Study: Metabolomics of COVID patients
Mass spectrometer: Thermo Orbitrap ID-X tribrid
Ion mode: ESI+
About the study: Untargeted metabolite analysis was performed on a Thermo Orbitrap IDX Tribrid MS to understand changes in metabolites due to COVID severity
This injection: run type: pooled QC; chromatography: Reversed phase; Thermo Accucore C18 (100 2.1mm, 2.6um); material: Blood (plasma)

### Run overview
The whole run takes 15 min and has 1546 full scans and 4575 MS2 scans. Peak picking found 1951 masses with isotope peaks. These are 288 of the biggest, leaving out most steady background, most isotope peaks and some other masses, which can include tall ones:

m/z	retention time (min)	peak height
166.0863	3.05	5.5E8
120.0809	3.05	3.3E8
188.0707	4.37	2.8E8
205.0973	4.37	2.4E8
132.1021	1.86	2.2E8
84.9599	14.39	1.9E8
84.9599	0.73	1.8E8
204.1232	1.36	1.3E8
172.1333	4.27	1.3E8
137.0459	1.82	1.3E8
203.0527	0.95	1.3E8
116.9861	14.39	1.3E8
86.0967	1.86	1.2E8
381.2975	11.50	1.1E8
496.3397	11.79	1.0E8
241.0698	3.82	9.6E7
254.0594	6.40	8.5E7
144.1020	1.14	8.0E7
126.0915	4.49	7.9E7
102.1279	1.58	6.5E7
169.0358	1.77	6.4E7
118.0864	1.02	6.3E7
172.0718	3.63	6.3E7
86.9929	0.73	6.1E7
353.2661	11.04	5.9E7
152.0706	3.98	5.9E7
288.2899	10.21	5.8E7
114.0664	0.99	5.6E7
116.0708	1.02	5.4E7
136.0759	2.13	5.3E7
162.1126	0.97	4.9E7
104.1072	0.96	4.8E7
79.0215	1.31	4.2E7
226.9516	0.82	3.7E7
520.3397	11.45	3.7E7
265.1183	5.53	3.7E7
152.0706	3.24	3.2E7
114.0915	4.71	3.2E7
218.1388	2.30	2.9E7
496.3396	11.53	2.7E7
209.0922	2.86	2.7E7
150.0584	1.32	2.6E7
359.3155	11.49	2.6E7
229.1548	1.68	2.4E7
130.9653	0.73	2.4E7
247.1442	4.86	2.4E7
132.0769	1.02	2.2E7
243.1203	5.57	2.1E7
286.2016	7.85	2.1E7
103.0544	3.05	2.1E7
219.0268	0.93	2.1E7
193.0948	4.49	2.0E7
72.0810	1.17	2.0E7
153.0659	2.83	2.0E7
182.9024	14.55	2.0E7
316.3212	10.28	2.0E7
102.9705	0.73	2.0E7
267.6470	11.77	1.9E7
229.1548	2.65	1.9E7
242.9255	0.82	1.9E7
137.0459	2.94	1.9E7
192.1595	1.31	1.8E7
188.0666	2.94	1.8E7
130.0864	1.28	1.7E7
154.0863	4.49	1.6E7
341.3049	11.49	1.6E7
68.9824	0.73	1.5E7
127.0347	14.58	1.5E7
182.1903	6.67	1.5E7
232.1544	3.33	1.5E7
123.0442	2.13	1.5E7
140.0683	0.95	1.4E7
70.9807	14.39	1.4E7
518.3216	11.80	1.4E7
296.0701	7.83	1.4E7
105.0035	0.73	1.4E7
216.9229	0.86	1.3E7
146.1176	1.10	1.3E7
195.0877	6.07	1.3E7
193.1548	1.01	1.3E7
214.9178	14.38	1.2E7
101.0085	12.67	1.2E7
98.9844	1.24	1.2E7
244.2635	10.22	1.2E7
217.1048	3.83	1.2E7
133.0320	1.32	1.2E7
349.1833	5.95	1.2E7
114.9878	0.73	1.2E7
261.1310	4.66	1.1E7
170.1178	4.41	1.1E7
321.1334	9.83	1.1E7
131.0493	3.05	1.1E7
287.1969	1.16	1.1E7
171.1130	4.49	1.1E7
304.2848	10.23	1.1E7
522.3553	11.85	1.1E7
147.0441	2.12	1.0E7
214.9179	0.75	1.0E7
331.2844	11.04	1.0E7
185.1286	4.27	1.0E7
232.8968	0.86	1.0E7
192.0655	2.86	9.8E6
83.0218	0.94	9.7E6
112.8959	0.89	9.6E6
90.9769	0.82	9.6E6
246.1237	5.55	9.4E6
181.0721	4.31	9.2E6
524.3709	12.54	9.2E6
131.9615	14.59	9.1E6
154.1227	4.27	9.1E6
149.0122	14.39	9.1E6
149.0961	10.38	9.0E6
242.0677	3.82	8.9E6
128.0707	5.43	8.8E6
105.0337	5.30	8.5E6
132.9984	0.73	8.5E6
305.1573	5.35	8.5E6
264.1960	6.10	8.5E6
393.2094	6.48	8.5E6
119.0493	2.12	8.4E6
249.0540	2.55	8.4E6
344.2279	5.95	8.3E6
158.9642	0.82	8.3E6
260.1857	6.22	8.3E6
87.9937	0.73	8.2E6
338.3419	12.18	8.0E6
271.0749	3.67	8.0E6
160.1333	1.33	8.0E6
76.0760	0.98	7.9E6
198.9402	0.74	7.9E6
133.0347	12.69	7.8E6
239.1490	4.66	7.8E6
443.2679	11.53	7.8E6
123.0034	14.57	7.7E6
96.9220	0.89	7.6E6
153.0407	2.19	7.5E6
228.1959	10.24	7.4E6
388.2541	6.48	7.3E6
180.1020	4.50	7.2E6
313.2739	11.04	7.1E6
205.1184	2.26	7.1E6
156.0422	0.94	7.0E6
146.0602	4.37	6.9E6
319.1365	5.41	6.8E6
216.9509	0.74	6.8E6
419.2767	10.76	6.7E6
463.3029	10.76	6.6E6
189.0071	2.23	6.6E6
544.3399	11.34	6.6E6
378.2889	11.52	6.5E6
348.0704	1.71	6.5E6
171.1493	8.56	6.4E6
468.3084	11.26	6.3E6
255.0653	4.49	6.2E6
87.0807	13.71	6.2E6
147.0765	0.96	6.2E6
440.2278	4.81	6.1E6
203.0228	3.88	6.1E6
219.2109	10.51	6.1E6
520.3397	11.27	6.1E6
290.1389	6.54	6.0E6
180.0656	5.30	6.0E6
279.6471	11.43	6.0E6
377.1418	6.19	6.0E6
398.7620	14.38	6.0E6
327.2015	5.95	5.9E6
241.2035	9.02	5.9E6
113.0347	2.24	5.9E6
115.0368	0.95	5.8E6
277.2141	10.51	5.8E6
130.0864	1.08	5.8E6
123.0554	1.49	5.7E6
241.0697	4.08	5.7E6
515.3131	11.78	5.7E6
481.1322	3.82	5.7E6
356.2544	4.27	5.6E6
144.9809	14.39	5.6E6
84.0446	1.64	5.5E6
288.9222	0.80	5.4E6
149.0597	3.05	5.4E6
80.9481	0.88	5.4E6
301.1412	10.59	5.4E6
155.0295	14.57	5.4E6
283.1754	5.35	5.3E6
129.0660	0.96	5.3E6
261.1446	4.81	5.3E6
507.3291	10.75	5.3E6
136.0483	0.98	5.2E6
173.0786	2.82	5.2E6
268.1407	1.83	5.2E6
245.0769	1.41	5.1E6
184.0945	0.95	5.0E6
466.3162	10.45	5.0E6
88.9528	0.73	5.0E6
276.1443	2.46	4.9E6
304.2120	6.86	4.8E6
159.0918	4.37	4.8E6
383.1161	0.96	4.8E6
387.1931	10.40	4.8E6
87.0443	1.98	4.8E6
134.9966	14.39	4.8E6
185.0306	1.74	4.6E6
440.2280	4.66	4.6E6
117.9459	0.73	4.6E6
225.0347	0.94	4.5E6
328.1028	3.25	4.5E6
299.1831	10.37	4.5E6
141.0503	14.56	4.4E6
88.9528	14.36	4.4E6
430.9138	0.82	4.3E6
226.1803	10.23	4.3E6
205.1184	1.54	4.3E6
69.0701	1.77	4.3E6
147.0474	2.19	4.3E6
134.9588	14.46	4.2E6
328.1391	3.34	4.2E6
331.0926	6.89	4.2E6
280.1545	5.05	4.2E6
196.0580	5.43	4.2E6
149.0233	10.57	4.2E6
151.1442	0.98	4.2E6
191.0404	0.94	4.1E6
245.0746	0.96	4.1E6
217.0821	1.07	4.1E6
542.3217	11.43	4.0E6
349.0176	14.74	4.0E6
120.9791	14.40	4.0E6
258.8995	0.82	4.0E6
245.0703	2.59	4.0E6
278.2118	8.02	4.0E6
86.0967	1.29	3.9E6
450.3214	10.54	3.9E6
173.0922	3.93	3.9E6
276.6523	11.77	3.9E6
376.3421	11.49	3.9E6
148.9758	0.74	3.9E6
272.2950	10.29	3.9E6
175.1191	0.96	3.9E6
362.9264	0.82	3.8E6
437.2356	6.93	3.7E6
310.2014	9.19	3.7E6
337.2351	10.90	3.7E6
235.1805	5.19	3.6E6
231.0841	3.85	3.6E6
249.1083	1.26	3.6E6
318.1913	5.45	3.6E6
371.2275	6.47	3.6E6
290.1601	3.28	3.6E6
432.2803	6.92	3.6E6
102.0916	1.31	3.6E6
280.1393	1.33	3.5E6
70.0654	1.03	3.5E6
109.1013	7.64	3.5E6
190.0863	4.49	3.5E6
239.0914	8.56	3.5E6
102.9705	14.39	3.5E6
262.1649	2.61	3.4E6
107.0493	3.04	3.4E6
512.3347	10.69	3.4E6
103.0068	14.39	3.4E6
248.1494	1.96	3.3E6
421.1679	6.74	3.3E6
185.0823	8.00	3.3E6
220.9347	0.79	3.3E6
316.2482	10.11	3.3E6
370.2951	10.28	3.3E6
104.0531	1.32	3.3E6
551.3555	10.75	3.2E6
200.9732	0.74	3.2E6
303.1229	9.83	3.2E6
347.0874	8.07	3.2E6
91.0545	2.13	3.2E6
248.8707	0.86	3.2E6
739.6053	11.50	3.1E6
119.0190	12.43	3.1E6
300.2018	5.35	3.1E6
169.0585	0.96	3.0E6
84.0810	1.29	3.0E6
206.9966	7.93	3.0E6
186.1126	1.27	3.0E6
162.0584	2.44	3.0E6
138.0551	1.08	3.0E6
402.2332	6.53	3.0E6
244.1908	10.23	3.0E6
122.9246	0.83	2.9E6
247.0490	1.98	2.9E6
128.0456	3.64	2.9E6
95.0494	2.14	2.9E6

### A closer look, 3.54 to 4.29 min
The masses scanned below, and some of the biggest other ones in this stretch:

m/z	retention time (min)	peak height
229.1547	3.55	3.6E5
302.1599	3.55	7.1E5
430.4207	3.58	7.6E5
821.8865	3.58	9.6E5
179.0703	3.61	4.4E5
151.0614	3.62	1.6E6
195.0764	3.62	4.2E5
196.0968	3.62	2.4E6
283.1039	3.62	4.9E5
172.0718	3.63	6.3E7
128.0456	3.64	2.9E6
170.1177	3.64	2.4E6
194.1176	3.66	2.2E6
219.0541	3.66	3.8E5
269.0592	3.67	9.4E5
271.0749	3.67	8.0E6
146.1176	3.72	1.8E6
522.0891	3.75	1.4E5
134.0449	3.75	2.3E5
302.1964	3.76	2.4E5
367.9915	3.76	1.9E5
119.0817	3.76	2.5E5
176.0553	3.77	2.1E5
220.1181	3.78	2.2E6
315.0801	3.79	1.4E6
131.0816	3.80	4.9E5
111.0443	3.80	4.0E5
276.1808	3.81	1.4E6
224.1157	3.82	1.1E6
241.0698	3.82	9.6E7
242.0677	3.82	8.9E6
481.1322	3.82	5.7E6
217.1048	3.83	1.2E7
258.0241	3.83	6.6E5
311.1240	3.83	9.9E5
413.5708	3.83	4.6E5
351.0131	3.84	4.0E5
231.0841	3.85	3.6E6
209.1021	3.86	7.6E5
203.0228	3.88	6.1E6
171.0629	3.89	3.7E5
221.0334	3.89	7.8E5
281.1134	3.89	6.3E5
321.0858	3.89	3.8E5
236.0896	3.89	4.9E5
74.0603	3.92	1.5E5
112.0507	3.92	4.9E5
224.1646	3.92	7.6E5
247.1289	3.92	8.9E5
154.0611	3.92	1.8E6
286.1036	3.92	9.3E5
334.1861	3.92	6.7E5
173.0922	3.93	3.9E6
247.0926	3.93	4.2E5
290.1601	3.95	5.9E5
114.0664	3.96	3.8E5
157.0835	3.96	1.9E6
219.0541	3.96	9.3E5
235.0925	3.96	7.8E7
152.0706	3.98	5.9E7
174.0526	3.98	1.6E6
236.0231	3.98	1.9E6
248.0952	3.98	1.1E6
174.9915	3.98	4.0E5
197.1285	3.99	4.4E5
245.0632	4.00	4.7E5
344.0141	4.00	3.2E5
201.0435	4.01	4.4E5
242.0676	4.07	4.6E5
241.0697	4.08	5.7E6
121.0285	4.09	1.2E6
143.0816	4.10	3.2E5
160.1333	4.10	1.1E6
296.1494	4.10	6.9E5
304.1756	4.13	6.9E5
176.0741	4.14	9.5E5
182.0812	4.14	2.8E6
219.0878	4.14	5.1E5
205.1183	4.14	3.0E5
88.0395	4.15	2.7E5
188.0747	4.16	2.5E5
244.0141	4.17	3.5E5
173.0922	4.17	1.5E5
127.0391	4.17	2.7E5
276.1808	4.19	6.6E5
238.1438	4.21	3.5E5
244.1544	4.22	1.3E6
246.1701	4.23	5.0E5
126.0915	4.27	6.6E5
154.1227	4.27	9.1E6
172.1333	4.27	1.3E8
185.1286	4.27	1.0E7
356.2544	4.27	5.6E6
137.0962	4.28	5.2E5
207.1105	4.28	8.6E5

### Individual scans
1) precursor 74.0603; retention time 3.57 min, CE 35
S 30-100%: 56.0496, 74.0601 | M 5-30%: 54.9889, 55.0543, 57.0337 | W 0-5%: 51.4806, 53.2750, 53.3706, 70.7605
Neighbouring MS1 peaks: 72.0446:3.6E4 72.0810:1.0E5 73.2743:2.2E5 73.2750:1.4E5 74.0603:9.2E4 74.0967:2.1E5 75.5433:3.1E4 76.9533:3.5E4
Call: Likely formula C3H7NO ([M+H]+, ion C3H8NO+). Estimated probability 0.86. The spectrum may be mixed.
Possible structures for C3H7NO [M+H]+ (probability):
- Aminoacetone, CC(=O)CN: 22%
- Propanamide, CCC(N)=O: 9%
- 2-aminoprop-2-en-1-ol, C=C(N)CO: 3%
- something else: 66%
Annotated peaks:
- 74.0601: C3H8NO+ precursor
- 57.0337: C3H5O+ loss of NH3
- 56.0496: C3H6N+ loss of H2O

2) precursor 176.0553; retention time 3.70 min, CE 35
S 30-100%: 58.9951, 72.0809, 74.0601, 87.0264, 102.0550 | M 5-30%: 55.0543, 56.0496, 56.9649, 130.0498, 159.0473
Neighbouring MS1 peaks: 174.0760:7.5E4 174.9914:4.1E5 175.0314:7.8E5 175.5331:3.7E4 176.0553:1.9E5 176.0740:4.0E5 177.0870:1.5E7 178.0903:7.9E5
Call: Likely formula C6H9NO5 ([M+H]+, ion C6H10NO5+). Estimated probability 0.94. Likely class: Carboxylic acids and derivatives.
Annotated peaks:
- 130.0498: C5H8NO3+ loss of CH2O2
- 102.0550: C4H8NO2+ loss of C2H2O3
- 74.0601: C3H8NO+
- 56.0496: C3H6N+
- 55.0543: C4H7+

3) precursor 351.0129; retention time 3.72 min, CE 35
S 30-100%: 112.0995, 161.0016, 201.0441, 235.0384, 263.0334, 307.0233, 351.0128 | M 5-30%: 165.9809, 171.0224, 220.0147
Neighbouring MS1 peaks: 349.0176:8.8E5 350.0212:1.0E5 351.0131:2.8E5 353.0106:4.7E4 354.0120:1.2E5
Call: Losses from the precursor: CO2 to 307.0233. Ranked ion formulas (unconfirmed): C10H11N2O10S+ 0.31. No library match.

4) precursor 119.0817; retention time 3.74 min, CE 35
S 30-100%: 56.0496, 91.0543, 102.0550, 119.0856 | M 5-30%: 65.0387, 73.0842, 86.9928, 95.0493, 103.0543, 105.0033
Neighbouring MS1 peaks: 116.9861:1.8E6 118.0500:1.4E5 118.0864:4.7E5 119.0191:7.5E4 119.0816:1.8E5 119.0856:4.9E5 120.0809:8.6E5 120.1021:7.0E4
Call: Losses from the precursor: NH3 to 102.0550. Small ions: 102.0550 C4H8NO2+, 56.0496 C3H6N+. No confident formula. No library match. The spectrum may be mixed.

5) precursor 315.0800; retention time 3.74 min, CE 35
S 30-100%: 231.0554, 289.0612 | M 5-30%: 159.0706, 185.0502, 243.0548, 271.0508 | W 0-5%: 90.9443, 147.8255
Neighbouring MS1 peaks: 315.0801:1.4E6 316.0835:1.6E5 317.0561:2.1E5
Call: Composition C10H16N2NaO8+; not identified further. This scan alone may not settle the call. Much of the strong signal is not assigned to this ion.

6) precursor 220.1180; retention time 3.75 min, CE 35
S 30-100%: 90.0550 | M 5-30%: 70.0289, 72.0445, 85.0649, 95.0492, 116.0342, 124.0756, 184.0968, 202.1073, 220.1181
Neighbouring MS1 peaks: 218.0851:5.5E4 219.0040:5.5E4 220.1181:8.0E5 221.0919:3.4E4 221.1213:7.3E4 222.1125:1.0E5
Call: Neutral formula C9H17NO5 ([M+H]+); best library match pantothenic acid, SMILES CC(C)(CO)C(O)C(=O)NCCC(=O)O. Regioisomers cannot be ruled out by MS2.
Annotated peaks:
- 220.1181: C9H18NO5+ precursor
- 202.1073: C9H16NO4+ loss of H2O
- 184.0968: C9H14NO3+ loss of 2 H2O
- 124.0756: C7H10NO+
- 116.0342: C4H6NO3+ from *C(=O)NCCC(=O)O
- 95.0492: C6H7O+
- 90.0550: C3H8NO2+
- 85.0649: C5H9O+
- 72.0445: C3H6NO+
- 70.0289: C3H4NO+

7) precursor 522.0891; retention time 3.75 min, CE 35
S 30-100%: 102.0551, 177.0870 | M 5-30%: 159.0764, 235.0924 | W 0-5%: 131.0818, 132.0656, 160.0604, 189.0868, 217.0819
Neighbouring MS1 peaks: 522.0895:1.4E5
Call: Small ions: 159.0764 C6H11N2O3+, 102.0551 C4H8NO2+. Ranked ion formulas (unconfirmed): C14H26N3O14P2+ 0.32. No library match.

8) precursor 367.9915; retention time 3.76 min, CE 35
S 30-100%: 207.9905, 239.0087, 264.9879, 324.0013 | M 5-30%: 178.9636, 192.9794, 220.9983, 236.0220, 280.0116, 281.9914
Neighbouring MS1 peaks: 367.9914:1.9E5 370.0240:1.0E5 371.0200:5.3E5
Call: Reads as iron adduct ion (FeC9H14NO11+). Estimated probability 0.84.

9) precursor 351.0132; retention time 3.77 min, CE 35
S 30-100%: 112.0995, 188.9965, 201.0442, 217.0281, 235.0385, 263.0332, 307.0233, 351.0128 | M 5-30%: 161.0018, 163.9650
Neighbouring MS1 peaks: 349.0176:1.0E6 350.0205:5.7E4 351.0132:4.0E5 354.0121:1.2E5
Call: Losses from the precursor: CO2 to 307.0233. Ranked ion formulas (unconfirmed): C10H11N2O10S+ 0.19. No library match.

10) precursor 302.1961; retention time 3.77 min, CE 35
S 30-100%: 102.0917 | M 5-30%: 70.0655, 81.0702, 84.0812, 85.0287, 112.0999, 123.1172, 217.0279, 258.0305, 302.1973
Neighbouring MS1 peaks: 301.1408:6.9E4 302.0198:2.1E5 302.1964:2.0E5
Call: Ion formula probably C15H28NO5+. Estimated probability 0.66. The spectrum may be mixed.
Possible structures for C15H27NO5 [M+H]+ (probability):
- CC1(C)CC(OC(=O)CCC(=O)O)CC(C)(C)N1CCO: 15%
- CC1(C)CC(O)CC(C)(C)N1CCOC(=O)CCC(=O)O: 4%
- something else: 81%
Annotated peaks:
- 302.1973: C15H28NO5+ precursor
- 123.1172: C9H15+
- 102.0917: C5H12NO+
- 85.0287: C4H5O2+
- 84.0812: C5H10N+
- 81.0702: C6H9+
- 70.0655: C4H8N+

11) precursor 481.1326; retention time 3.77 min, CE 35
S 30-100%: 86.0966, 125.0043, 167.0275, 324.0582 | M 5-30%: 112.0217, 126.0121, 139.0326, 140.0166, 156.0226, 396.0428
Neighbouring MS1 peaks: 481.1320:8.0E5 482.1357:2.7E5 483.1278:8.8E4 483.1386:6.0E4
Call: Composition C19H25N6O5S2+; not identified further. Estimated probability 1.00.
Annotated peaks:
- 396.0428: C14H14N5O5S2+ loss of C5H11N
- 324.0582: C12H14N5O2S2+
- 167.0275: C7H7N2OS+
- 156.0226: C5H6N3OS+
- 140.0166: C6H6NOS+
- 139.0326: C6H7N2S+
- 126.0121: C4H4N3S+
- 125.0043: C4H3N3S+•
- 112.0217: C5H6NS+
- 86.0966: C5H12N+

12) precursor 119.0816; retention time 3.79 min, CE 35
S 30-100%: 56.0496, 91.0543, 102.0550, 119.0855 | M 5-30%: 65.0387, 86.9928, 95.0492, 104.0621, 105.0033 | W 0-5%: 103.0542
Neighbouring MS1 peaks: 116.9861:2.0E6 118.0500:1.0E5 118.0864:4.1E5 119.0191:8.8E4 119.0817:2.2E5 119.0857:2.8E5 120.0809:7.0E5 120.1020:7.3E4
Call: Likely formula C4H10N2O2 ([M+H]+, ion C4H11N2O2+). The spectrum may be mixed.

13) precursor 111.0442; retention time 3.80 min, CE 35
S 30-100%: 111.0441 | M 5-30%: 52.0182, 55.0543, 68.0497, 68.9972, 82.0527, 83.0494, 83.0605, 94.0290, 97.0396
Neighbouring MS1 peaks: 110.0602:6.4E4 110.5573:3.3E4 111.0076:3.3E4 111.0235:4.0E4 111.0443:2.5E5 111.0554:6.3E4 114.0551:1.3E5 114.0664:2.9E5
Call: Composition C6H7O2+; not identified further. This ion alone may not settle the call.

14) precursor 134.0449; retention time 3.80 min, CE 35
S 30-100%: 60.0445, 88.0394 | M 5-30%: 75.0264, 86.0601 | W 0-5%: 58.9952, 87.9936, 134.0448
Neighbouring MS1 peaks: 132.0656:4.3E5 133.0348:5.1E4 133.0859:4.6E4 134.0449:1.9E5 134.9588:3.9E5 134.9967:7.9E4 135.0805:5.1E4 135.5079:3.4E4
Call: [M+H]+ of C4H7NO4, probably Iminodiacetic acid, O=C(O)CNCC(=O)O. Estimated probability 0.77.
Possible structures for C4H7NO4 [M+H]+ (probability):
- Iminodiacetic acid, O=C(O)CNCC(=O)O: 77%
- something else: 23%
Annotated peaks:
- 134.0448: C4H8NO4+ precursor
- 88.0394: C3H6NO2+ loss of CH2O2
- 60.0445: C2H6NO+ loss of C2H2O3

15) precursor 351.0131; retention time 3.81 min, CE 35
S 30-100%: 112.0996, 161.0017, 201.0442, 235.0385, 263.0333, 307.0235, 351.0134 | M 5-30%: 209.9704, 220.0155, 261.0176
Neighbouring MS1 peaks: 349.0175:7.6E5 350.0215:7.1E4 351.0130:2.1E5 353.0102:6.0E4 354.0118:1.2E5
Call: Losses from the precursor: CO2 to 307.0235. Ranked ion formulas (unconfirmed): C10H11N2O10S+ 0.29. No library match.

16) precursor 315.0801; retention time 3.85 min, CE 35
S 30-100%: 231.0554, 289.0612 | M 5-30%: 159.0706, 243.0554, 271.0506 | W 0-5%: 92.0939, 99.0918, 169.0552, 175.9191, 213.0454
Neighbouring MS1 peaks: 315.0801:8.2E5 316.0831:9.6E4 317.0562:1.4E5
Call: Composition C10H16N2NaO8+; not identified further. This scan alone may not settle the call. Much of the strong signal is not assigned to this ion.

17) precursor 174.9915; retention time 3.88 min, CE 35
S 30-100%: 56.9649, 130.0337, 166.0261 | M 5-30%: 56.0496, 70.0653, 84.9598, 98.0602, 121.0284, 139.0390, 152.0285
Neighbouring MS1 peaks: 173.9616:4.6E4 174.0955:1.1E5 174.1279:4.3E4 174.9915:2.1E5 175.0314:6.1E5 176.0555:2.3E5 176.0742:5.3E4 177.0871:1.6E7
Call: No confident formula. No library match. The spectrum may be mixed.

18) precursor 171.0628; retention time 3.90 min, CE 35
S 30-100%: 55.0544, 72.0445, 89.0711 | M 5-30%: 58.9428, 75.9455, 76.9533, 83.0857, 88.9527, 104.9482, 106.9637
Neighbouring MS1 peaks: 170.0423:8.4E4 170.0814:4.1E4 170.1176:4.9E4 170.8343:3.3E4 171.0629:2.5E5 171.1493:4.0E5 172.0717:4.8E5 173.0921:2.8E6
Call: Small ions: 89.0711 C3H9N2O+, 55.0544 C4H7+. No confident formula. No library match. The spectrum may be mixed.

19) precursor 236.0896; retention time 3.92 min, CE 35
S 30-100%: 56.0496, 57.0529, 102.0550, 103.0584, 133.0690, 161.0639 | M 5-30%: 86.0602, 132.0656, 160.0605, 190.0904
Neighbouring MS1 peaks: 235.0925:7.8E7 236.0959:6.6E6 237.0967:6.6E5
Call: Small ions: 160.0605 C6H10NO4+, 132.0656 C5H10NO3+, 102.0550 C4H8NO2+, 86.0602 C4H8NO+, 56.0496 C3H6N+. No confident formula. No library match. The spectrum may be mixed.

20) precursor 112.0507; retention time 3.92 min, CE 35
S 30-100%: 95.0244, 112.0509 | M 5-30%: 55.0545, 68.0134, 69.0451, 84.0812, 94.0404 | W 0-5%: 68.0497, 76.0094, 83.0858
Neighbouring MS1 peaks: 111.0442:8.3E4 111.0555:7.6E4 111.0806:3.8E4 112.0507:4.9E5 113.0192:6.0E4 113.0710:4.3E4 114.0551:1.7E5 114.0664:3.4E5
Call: [M+H]+ of C4H5N3O; best candidate, uncertain: Cytosine, N=c1ccnc(O)[nH]1. Estimated probability 0.62.
Possible structures for C4H5N3O [M+H]+ (probability):
- Cytosine, N=c1ccnc(O)[nH]1: 62%
- something else: 38%
Annotated peaks:
- 112.0509: C4H6N3O+ precursor
- 95.0244: C4H3N2O+ loss of NH3
- 94.0404: C4H4N3+ loss of H2O
- 69.0451: C3H5N2+ loss of HNCO
- 68.0134: C3H2NO+ loss of CH4N2

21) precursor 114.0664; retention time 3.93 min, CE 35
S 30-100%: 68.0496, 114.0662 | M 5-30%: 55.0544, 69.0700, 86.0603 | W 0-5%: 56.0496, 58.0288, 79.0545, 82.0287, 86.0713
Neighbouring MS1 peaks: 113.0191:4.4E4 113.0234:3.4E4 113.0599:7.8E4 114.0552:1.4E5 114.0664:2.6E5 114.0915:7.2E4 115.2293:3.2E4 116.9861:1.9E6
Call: Likely formula C4H7N3O ([M+H]+, ion C4H8N3O+).

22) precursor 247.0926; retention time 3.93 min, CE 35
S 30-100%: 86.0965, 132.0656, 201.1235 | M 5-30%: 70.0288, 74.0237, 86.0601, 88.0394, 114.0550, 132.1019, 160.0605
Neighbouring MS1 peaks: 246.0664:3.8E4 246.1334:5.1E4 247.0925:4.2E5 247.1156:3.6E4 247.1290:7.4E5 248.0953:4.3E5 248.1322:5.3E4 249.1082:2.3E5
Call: Small ions: 160.0605 C6H10NO4+, 132.1019 C6H14NO2+, 132.0656 C5H10NO3+, 114.0550 C5H8NO2+, 88.0394 C3H6NO2+, 86.0965 C5H12N+, 86.0601 C4H8NO+, 74.0237 C2H4NO2+, 70.0288 C3H4NO+. No confident formula. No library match. The spectrum may be mixed.

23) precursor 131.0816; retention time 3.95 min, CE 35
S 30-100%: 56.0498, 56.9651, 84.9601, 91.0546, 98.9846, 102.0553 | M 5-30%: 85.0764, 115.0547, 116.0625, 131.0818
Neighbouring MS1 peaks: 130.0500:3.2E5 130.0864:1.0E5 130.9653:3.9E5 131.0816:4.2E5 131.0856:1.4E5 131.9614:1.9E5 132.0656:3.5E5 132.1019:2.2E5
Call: Likely formula C5H10N2O2 ([M+H]+, ion C5H11N2O2+). Much of the strong signal is not assigned to this ion. The spectrum may be mixed.

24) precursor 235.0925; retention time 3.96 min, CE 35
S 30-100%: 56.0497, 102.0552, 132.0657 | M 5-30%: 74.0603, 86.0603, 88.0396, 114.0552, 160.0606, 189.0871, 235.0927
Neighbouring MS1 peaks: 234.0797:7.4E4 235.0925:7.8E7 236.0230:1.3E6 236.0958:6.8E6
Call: [M+H]+ of C8H14N2O6, probably Ethylenediaminetriacetic acid, O=C(O)CNCCN(CC(=O)O)CC(=O)O. Estimated probability 0.71.
Possible structures for C8H14N2O6 [M+H]+ (probability):
- Ethylenediaminetriacetic acid, O=C(O)CNCCN(CC(=O)O)CC(=O)O: 71%
- something else: 29%
Annotated peaks:
- 235.0927: C8H15N2O6+ precursor
- 189.0871: C7H13N2O4+ loss of CH2O2
- 160.0606: C6H10NO4+ from *CCN(CC(=O)O)CC(=O)O
- 132.0657: C5H10NO3+
- 114.0552: C5H8NO2+
- 102.0552: C4H8NO2+ from *CCNCC(=O)O
- 88.0396: C3H6NO2+
- 86.0603: C4H8NO+
- 74.0603: C3H8NO+
- 56.0497: C3H6N+

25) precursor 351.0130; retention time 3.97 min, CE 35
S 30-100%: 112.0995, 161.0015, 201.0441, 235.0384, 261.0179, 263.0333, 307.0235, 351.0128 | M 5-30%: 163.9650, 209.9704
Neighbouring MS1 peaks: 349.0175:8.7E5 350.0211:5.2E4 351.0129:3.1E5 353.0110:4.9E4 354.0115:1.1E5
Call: Losses from the precursor: CO2 to 307.0235. Ranked ion formulas (unconfirmed): C10H11N2O10S+ 0.22. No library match.

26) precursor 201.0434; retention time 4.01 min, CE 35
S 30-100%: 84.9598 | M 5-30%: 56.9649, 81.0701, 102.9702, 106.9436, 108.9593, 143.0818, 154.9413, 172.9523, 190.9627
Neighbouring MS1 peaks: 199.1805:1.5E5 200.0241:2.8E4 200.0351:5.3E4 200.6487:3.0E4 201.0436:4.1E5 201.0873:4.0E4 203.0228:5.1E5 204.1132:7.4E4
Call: Likely inorganic or metal-containing ion. Estimated probability 0.65.

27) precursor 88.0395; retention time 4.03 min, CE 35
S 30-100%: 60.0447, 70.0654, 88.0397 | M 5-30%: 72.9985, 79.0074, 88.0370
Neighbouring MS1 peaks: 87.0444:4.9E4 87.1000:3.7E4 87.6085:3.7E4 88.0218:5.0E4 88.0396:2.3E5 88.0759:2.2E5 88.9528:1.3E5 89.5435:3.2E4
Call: Ion formula probably C3H6NO2+. May be an in-source fragment. The spectrum may be mixed.

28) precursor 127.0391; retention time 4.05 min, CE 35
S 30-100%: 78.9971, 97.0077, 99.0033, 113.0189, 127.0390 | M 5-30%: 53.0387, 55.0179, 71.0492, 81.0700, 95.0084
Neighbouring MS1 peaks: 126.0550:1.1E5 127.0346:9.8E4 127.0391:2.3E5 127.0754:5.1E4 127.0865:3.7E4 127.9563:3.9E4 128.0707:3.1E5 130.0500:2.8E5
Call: Ion formula probably C6H7O3+. Much of the strong signal is not assigned to this ion.

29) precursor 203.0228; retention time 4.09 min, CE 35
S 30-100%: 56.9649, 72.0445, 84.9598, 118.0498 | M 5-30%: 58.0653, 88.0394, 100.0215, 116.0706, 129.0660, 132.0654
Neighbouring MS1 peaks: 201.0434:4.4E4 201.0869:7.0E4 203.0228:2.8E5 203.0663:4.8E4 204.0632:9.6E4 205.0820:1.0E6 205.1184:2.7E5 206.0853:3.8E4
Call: Reads as calcium adduct ion (CaC6H11O5+). This scan alone may not settle the call. Estimated probability 0.86.

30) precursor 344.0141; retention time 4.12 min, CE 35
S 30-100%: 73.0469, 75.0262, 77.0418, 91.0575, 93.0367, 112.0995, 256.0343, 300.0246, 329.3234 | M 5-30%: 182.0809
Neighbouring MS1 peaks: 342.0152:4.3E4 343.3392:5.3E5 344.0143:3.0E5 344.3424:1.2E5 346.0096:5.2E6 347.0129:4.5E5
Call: Losses from the precursor: CO2 to 300.0246. No confident formula. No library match. The spectrum may be mixed.

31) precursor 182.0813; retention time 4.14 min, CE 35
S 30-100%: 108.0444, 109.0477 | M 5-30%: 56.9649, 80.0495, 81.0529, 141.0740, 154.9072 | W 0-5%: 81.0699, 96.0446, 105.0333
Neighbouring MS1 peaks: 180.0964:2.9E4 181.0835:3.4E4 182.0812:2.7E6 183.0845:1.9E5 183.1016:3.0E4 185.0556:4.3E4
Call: Ion formula probably C9H12NO3+. Much of the strong signal is not assigned to this ion.

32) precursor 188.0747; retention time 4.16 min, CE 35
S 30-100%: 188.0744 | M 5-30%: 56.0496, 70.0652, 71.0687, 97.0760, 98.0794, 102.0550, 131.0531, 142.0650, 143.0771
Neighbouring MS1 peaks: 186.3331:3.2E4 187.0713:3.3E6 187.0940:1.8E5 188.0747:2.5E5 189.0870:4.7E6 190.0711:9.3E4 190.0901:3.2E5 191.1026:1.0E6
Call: Composition C7H11N2O4+; not identified further. What was isolated is the M+1 isotope of that ion.

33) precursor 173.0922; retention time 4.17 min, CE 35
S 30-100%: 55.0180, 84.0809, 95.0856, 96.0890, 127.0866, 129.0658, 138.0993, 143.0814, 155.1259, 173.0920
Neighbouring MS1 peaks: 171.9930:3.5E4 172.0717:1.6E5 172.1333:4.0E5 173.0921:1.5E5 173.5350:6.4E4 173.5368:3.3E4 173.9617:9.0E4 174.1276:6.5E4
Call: Composition C7H13N2O3+; not identified further. Estimated probability 0.95.
Annotated peaks:
- 173.0920: C7H13N2O3+ precursor
- 143.0814: C6H11N2O2+ loss of CH2O
- 129.0658: C5H9N2O2+ loss of C2H4O
- 127.0866: C6H11N2O+ loss of CH2O2
- 84.0809: C5H10N+ loss of C2H3NO3
- 55.0180: C3H3O+

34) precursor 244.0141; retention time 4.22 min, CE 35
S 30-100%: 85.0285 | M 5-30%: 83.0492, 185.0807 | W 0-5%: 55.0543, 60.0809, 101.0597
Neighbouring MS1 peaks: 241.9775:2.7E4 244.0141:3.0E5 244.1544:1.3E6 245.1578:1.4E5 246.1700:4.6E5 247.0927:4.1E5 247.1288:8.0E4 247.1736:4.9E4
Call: Reads as iron adduct ion (FeC7H12N2O4+). This scan alone may not settle the call. Estimated probability 0.75. The spectrum may be mixed.

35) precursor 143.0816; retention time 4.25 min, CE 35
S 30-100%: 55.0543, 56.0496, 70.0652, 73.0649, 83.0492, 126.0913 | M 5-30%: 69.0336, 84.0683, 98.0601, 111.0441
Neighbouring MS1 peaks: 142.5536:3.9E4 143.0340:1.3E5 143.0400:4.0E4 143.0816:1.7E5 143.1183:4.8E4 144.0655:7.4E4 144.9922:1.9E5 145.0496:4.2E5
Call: Likely formula C6H10N2O2 ([M+H]+, ion C6H11N2O2+). Estimated probability 0.85. The spectrum may be mixed.
Annotated peaks:
- 98.0601: C5H8NO+ loss of CH3NO
- 83.0492: C5H7O+ loss of CH4N2O
- 73.0649: C4H9O+ loss of C2H2N2O
- 70.0652: C4H8N+ loss of C2H3NO2
- 69.0336: C4H5O+ loss of C2H6N2O
- 56.0496: C3H6N+ loss of C3H5NO2
- 55.0543: C4H7+ loss of C2H4N2O2

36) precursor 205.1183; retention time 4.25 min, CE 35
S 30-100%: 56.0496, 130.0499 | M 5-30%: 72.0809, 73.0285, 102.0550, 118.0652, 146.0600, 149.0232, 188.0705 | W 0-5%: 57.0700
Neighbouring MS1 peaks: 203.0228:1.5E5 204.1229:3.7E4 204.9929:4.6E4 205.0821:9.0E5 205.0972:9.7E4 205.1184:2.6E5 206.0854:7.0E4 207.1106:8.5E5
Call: Composition C8H17N2O4+; not identified further. Estimated probability 0.97. Likely class: Carboxylic acids and derivatives.
Annotated peaks:
- 130.0499: C5H8NO3+ loss of C3H9NO
- 102.0550: C4H8NO2+
- 73.0285: C3H5O2+
- 72.0809: C4H10N+
- 57.0700: C4H9+
- 56.0496: C3H6N+

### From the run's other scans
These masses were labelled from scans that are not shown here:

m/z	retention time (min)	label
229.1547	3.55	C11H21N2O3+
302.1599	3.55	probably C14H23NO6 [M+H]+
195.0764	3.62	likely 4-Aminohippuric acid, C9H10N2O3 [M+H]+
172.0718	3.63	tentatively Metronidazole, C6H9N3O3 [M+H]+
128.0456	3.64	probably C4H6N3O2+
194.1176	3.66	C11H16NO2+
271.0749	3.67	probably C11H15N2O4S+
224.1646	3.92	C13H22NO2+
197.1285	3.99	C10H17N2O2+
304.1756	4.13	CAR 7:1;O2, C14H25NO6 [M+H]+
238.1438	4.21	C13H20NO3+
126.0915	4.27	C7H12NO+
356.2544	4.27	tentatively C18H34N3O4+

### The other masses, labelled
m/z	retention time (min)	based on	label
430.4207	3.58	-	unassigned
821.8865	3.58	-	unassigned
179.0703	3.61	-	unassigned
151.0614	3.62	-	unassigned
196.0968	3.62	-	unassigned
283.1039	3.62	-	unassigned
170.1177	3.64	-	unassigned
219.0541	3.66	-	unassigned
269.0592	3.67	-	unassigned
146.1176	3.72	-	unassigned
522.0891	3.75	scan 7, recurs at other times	unassigned (perhaps background, or a peak's tail)
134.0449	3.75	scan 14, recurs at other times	likely Iminodiacetic acid, C4H7NO4 [M+H]+ (perhaps background, or a peak's tail)
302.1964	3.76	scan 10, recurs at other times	tentatively C15H28NO5+ (the spectrum may be mixed) (perhaps background, or a peak's tail)
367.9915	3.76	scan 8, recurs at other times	probably an iron adduct ion (perhaps background, or a peak's tail)
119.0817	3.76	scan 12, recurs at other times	probably C4H10N2O2 [M+H]+ (the spectrum may be mixed) (perhaps background, or a peak's tail)
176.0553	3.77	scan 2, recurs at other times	probably C6H9NO5 [M+H]+ (perhaps background, or a peak's tail)
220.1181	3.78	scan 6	putatively pantothenic acid, C9H17NO5 [M+H]+
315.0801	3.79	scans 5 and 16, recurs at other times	probably C10H16N2NaO8+ (the spectrum may be mixed) (perhaps background, or a peak's tail)
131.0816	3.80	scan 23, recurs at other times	probably C5H10N2O2 [M+H]+ (the spectrum may be mixed) (perhaps background, or a peak's tail)
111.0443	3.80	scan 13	probably C6H7O2+
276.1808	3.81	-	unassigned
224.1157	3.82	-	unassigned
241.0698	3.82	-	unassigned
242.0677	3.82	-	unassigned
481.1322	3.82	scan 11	C19H25N6O5S2+
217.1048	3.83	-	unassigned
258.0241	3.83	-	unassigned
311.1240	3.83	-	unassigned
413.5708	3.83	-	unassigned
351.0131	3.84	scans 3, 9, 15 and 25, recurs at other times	unassigned (perhaps background, or a peak's tail)
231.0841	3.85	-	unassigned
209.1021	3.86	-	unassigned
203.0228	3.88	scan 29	probably a calcium adduct ion
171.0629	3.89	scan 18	unassigned
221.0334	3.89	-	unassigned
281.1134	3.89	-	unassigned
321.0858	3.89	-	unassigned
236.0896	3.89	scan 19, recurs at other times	unassigned (perhaps background, or a peak's tail)
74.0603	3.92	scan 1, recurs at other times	probably C3H7NO [M+H]+ (the spectrum may be mixed) (perhaps background, or a peak's tail)
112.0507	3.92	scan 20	tentatively Cytosine, C4H5N3O [M+H]+
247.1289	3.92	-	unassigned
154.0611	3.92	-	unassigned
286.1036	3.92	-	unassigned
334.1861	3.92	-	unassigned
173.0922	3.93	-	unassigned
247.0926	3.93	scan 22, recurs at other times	unassigned (perhaps background, or a peak's tail)
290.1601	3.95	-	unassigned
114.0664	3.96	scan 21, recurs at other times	probably C4H7N3O [M+H]+ (perhaps background, or a peak's tail)
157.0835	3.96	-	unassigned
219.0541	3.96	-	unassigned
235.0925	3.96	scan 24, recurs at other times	likely Ethylenediaminetriacetic acid, C8H14N2O6 [M+H]+ (perhaps background, or a peak's tail)
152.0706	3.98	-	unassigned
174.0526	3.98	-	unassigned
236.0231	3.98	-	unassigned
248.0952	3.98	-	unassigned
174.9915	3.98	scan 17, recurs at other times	unassigned (perhaps background, or a peak's tail)
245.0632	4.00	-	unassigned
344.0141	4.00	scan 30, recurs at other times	unassigned (perhaps background, or a peak's tail)
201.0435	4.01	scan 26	probably an inorganic or metal-containing ion
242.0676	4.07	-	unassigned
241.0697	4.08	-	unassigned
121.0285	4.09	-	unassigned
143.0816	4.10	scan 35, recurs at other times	probably C6H10N2O2 [M+H]+ (the spectrum may be mixed) (perhaps background, or a peak's tail)
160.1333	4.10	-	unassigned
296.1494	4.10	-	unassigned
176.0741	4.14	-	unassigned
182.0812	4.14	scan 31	tentatively C9H12NO3+ (the spectrum may be mixed)
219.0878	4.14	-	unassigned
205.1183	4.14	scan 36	C8H17N2O4+
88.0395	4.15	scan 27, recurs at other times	tentatively C3H6NO2+ (the spectrum may be mixed) (perhaps background, or a peak's tail)
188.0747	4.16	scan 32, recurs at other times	perhaps an isotope peak of C7H11N2O4+ (perhaps background, or a peak's tail)
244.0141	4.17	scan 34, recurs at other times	probably an iron adduct ion (perhaps background, or a peak's tail)
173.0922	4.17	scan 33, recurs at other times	C7H13N2O3+ (perhaps background, or a peak's tail)
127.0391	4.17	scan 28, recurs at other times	tentatively C6H7O3+ (the spectrum may be mixed) (perhaps background, or a peak's tail)
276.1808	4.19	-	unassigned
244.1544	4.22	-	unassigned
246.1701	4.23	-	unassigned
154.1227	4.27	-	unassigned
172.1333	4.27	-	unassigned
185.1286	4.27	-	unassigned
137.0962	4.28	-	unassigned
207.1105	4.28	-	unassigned